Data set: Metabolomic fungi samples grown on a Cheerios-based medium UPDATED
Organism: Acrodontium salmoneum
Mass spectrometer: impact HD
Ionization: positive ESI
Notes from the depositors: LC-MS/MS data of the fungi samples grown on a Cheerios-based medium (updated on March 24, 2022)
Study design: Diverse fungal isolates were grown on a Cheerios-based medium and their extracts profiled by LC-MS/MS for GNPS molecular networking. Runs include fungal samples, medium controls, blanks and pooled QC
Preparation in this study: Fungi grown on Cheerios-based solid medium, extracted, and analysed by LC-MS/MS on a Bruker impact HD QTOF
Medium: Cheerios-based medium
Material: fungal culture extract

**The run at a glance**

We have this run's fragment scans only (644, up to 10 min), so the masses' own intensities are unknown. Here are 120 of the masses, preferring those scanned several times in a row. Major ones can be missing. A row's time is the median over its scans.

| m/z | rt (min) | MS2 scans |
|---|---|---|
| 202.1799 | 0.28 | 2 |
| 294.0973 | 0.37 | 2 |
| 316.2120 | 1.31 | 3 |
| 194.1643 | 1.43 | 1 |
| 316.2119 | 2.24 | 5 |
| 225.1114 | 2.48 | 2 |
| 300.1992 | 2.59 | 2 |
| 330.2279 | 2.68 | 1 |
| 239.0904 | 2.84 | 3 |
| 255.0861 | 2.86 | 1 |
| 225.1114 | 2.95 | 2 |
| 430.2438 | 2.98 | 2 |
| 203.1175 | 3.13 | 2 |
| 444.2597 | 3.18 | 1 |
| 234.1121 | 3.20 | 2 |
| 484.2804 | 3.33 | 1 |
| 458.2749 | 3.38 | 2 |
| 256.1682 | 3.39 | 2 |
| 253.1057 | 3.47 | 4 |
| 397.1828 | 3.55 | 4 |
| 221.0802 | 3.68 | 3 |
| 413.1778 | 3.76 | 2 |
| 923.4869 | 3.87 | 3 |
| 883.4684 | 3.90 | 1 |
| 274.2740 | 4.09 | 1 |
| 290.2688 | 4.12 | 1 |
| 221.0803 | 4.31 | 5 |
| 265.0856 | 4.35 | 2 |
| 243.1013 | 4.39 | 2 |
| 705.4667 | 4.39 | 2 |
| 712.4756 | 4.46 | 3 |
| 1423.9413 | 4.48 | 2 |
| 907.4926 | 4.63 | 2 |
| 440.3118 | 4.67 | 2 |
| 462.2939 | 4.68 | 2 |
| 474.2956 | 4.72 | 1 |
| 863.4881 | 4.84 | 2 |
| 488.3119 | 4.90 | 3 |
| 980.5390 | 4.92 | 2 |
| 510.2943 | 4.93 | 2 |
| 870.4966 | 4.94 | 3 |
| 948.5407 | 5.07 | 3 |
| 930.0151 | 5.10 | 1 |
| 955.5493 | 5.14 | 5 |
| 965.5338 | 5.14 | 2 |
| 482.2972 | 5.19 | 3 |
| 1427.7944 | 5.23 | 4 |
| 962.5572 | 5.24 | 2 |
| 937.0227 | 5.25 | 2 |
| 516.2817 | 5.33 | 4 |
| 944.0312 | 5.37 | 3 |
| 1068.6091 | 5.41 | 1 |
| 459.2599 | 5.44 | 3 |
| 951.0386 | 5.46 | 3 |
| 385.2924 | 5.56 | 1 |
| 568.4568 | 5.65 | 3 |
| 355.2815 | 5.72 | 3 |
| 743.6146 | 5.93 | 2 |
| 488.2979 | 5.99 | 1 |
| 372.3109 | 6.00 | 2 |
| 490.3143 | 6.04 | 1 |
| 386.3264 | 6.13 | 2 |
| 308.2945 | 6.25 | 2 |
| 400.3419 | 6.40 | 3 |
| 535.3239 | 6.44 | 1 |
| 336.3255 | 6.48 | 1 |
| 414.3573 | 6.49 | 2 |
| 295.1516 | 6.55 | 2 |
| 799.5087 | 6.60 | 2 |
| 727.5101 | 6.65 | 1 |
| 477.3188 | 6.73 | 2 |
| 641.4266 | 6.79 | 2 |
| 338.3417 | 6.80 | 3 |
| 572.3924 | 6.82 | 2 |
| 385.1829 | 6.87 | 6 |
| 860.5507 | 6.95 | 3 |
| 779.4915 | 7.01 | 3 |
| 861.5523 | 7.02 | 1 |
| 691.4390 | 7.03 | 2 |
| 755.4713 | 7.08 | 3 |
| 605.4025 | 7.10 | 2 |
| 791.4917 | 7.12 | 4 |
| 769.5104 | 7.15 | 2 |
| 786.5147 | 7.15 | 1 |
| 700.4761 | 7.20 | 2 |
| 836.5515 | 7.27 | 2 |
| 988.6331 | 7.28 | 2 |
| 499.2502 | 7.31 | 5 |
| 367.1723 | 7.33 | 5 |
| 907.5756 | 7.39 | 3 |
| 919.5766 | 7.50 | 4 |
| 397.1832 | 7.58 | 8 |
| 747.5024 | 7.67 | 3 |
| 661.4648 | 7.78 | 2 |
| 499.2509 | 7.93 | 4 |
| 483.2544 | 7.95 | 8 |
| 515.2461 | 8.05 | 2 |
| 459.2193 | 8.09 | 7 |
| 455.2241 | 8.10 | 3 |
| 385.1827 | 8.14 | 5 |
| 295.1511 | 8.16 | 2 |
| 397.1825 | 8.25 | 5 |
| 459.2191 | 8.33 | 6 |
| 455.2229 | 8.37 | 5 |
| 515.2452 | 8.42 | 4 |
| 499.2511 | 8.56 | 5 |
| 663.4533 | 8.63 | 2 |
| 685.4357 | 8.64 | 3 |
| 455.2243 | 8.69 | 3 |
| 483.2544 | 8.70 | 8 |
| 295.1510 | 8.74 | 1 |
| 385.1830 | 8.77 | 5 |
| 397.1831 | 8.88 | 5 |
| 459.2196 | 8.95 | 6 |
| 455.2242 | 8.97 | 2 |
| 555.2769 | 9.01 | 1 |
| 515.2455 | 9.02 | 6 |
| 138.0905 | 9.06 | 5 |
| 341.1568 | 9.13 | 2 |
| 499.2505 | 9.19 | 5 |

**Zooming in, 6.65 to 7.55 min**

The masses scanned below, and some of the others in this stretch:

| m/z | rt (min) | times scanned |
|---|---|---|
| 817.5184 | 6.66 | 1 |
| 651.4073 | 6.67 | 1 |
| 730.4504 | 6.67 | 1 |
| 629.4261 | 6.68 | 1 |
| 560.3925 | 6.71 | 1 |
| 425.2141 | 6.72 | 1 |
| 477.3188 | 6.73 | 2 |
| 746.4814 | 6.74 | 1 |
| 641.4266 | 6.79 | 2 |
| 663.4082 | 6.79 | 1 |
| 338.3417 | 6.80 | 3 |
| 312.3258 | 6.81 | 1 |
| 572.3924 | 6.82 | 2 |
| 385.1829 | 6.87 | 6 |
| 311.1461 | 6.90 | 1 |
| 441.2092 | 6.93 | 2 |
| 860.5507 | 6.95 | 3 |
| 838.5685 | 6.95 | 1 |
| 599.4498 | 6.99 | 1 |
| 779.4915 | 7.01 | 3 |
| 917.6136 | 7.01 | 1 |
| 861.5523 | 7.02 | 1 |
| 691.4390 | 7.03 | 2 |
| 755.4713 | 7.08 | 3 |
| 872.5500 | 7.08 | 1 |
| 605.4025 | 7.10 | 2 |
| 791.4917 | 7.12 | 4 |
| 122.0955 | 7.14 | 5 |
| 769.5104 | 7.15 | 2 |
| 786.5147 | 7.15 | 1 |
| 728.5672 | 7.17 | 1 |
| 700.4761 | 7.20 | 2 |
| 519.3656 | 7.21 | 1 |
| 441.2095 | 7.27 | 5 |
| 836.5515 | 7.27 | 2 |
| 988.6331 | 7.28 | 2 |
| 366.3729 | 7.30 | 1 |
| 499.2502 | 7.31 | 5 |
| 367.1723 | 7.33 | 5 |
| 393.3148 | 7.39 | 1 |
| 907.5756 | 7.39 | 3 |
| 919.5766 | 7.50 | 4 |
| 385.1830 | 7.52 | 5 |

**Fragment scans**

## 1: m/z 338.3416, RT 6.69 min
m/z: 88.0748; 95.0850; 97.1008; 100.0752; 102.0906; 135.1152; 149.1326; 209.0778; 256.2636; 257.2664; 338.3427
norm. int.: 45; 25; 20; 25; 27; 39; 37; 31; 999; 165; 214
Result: Ion formula C22H44NO+; adduct and structure open. This scan alone may not settle the call.

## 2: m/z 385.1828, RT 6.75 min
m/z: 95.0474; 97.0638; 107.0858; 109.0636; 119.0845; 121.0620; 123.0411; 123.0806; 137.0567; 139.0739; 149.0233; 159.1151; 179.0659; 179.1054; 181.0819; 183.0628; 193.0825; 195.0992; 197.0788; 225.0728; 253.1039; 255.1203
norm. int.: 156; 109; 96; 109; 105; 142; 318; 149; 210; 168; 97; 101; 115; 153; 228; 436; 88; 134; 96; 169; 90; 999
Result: Small ions: 119.0845 C9H11+.

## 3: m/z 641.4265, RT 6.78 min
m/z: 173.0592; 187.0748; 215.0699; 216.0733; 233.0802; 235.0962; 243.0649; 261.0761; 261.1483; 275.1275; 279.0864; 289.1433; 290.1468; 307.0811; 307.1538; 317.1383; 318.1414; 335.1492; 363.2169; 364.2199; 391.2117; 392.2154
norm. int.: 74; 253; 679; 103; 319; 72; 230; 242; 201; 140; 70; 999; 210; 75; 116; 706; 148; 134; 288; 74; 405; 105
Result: Ion formula probably C35H61O10+. Another ion of the same compound would help confirm this.

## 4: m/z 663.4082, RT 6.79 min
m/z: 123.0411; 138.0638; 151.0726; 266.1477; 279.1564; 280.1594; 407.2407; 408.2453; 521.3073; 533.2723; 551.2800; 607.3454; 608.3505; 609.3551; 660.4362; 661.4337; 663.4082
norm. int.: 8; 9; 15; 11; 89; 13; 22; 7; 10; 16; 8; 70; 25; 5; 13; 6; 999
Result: C35H60NaO10+; most likely C35H60O10 as [M+Na]+. No structure assigned. This scan alone may not settle the call. (p = 0.72).
Peak formulas, by exact mass:
  m/z 151.0726 C7H12NaO2+
  m/z 279.1564 C16H23O4+
  m/z 407.2407 C23H35O6+
  m/z 551.2800 C27H44NaO10+
  m/z 663.4082 C35H60NaO10+ (precursor)

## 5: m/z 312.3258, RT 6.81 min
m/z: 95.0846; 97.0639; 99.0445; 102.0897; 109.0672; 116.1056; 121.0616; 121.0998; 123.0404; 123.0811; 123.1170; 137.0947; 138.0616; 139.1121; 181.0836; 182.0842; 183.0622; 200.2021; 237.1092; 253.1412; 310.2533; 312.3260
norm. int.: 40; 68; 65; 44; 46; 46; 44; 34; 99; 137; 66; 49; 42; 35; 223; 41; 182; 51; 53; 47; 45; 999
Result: Small ions: 95.0846 C7H11+.

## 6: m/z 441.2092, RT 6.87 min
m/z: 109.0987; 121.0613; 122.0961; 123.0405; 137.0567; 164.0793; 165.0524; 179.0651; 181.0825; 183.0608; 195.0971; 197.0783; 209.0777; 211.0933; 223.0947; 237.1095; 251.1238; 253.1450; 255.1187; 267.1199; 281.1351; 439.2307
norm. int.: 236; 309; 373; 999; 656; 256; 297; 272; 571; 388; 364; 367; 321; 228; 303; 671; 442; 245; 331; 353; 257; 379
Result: C20H34NaO9+; most likely C20H34O9 as [M+Na]+. No structure assigned. This scan alone may not settle the call. (p = 0.81).
Peak formulas, by exact mass:
  m/z 121.0613 C6H10NaO+
  m/z 137.0567 C6H10NaO2+
  m/z 181.0825 C8H14NaO3+
  m/z 183.0608 C7H12NaO4+
  m/z 197.0783 C8H14NaO4+
  m/z 209.0777 C9H14NaO4+
  m/z 211.0933 C9H16NaO4+
  m/z 223.0947 C12H15O4+
  m/z 251.1238 C12H20NaO4+
  m/z 255.1187 C11H20NaO5+
  m/z 267.1199 C12H20NaO5+
  m/z 281.1351 C13H22NaO5+

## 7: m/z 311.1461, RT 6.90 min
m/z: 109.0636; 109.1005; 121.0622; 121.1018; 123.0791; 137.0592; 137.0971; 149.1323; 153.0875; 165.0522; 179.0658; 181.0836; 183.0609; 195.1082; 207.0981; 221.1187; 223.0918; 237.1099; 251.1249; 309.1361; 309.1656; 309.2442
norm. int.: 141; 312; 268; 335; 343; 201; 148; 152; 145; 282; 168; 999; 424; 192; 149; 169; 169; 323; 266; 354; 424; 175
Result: Ion formula probably C14H24NaO6+. This scan alone may not settle the call.

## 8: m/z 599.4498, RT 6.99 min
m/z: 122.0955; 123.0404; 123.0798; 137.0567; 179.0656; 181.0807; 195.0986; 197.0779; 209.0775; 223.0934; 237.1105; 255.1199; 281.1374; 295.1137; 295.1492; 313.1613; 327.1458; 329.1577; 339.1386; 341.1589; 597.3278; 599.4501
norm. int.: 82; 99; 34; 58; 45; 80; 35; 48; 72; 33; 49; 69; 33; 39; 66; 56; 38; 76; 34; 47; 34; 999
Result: Small ions: 122.0955 C8H12N+.

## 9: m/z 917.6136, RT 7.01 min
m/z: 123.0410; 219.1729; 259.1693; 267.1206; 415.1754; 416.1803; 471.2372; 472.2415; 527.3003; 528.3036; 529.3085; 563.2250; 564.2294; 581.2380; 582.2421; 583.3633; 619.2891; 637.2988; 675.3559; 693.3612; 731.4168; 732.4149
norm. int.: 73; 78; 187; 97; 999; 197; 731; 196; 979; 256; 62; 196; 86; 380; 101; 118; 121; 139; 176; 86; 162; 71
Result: Ion formula probably C56H85O10+. This scan alone may not settle the call.

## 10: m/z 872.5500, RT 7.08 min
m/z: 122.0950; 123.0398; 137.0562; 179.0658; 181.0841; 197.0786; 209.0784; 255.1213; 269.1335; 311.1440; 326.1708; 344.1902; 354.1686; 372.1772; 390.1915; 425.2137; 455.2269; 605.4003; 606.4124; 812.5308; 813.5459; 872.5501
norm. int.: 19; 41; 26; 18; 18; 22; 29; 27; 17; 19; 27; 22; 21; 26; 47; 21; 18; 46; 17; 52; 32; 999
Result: Unknown.

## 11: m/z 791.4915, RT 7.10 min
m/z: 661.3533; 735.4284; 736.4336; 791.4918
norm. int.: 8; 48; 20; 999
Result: Ion formula probably C42H72NaO12+. This scan alone may not settle the call.

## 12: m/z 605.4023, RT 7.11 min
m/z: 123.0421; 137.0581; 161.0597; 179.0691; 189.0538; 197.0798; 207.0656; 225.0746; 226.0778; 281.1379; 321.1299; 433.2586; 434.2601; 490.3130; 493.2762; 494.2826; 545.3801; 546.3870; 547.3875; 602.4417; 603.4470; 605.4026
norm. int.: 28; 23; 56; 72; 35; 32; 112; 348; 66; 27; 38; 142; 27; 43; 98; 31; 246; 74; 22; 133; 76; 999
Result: Ion formula probably C33H58NaO8+. (p = 0.67).
Peak formulas, by exact mass:
  m/z 137.0581 C8H9O2+
  m/z 161.0597 C10H9O2+
  m/z 179.0691 C10H11O3+
  m/z 189.0538 C11H9O3+
  m/z 197.0798 C10H13O4+
  m/z 225.0746 C11H13O5+
  m/z 281.1379 C15H21O5+
  m/z 321.1299 C15H22NaO6+
  m/z 493.2762 C25H42NaO8+
  m/z 605.4026 C33H58NaO8+ (precursor)

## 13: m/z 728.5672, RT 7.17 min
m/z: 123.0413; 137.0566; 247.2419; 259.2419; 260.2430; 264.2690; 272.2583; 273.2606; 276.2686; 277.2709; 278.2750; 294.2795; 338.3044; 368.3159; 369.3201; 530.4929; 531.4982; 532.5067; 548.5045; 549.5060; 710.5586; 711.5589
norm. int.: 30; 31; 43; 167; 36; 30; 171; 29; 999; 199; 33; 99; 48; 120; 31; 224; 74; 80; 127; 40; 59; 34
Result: Ion formula C41H78NO9+; adduct and structure open. This scan alone may not settle the call.

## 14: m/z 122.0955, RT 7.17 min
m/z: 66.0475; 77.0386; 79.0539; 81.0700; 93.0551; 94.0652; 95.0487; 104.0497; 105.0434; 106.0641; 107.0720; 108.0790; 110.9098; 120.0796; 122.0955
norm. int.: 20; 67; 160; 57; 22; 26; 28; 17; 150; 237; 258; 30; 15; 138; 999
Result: C8H12N+; most likely C8H11N as [M+H]+. No structure assigned. (p = 0.89).
Peak formulas, by exact mass:
  m/z 77.0386 C6H5+ loss of C2H7N
  m/z 79.0539 C6H7+ loss of C2H5N
  m/z 81.0700 C6H9+ loss of C2H3N
  m/z 94.0652 C6H8N+ loss of C2H4
  m/z 106.0641 C7H8N+ loss of CH4
  m/z 107.0720 C7H9N+•
  m/z 122.0955 C8H12N+ (precursor)
Structure candidates for C8H11N [M+H]+, most likely first:
  21% 2,4,6-Trimethylpyridine, Cc1cc(C)nc(C)c1
  4% 3,5-Xylidine, Cc1cc(C)cc(N)c1
  3% 2,3-Xylidine, Cc1cccc(N)c1C
  3% 2,4-Dimethylaniline, Cc1ccc(N)c(C)c1
  69% none of these

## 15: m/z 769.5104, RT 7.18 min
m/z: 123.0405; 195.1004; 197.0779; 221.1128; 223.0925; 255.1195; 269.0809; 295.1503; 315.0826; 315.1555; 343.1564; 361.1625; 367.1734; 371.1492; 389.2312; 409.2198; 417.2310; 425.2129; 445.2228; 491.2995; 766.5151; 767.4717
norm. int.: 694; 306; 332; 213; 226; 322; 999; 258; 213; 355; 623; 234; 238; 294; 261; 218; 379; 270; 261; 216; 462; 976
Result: Ion formula probably C42H73O12+. Another ion of the same compound would help confirm this.

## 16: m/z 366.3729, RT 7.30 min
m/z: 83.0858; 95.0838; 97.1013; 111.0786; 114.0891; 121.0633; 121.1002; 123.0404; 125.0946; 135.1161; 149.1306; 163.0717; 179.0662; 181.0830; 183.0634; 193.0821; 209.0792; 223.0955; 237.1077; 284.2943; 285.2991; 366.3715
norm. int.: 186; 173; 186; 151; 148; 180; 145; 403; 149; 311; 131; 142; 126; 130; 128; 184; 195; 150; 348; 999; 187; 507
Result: Ion formula probably C24H48NO+.

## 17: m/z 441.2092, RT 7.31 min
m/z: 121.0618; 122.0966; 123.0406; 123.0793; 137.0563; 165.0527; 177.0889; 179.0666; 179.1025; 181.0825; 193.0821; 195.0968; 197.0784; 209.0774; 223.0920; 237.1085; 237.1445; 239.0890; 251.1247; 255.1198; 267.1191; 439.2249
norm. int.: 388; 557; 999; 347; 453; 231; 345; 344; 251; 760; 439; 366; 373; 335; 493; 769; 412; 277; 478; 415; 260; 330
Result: C20H34NaO9+; most likely C20H34O9 as [M+Na]+. No structure assigned. This scan alone may not settle the call. (p = 0.81).
Peak formulas, by exact mass:
  m/z 121.0618 C6H10NaO+
  m/z 137.0563 C6H10NaO2+
  m/z 179.0666 C8H12NaO3+
  m/z 179.1025 C9H16NaO2+
  m/z 181.0825 C8H14NaO3+
  m/z 193.0821 C9H14NaO3+
  m/z 209.0774 C9H14NaO4+
  m/z 223.0920 C10H16NaO4+
  m/z 237.1085 C11H18NaO4+
  m/z 237.1445 C12H22NaO3+
  m/z 251.1247 C12H20NaO4+
  m/z 255.1198 C11H20NaO5+
  m/z 267.1191 C12H20NaO5+

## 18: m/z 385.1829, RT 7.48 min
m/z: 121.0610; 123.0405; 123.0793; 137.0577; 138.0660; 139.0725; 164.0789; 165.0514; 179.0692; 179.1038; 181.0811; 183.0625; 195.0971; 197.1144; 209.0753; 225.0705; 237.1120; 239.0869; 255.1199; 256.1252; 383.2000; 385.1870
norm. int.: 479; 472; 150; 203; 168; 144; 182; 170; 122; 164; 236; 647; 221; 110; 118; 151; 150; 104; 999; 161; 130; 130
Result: Ion formula probably C17H30NaO8+. (p = 0.60).
Peak formulas, by exact mass:
  m/z 121.0610 C6H10NaO+
  m/z 138.0660 C8H10O2+•
  m/z 139.0725 C6H12NaO2+
  m/z 165.0514 C7H10NaO3+
  m/z 179.0692 C10H11O3+
  m/z 179.1038 C9H16NaO2+
  m/z 183.0625 C7H12NaO4+
  m/z 195.0971 C9H16NaO3+
  m/z 197.1144 C9H18NaO3+
  m/z 239.0869 C10H16NaO5+
  m/z 255.1199 C11H20NaO5+

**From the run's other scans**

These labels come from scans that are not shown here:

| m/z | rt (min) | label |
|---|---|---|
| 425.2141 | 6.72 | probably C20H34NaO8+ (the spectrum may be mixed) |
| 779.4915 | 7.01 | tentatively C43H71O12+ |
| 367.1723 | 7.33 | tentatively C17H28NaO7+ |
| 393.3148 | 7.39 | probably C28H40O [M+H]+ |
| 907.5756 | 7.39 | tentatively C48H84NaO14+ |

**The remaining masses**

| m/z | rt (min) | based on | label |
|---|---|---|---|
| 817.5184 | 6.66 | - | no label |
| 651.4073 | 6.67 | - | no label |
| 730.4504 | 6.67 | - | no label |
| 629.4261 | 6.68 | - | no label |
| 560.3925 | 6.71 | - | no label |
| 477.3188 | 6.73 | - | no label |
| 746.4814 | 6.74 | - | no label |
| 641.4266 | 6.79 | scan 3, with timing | probably [M+H]+ of the molecule that gives 663.4082 (C35H60O10) |
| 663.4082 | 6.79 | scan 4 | probably C35H60O10 [M+Na]+ |
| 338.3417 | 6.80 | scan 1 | probably C22H44NO+ |
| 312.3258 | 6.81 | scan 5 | no label |
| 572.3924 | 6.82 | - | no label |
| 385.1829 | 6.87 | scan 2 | no label |
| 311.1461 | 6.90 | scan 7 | tentatively C14H24NaO6+ |
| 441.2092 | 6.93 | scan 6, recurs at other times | probably C20H34O9 [M+Na]+ (perhaps background, or a peak's tail) |
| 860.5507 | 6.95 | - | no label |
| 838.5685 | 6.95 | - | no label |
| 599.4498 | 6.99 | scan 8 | no label |
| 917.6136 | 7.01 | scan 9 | tentatively C56H85O10+ |
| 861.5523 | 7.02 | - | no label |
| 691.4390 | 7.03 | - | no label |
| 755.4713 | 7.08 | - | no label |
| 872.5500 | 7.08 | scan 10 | no label |
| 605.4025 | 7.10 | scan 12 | tentatively C33H58NaO8+ |
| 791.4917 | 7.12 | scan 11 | tentatively C42H72NaO12+ |
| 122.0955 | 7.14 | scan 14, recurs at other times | probably C8H11N [M+H]+ (perhaps background, or a peak's tail) |
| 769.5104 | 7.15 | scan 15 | tentatively C42H73O12+ |
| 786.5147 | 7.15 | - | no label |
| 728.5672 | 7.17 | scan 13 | probably C41H78NO9+ |
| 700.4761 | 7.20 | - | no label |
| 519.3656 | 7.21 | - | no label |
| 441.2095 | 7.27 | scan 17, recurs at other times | probably C20H34O9 [M+Na]+ (perhaps background, or a peak's tail) |
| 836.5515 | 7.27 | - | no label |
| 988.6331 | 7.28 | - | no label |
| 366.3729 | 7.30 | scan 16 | tentatively C24H48NO+ |
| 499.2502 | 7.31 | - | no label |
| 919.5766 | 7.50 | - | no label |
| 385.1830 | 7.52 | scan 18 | tentatively C17H30NaO8+ |

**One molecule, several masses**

- At 6.79 min, 2 masses probably come from one molecule, C35H60O10: 663.4082 [M+Na]+ and 641.4266 [M+H]+.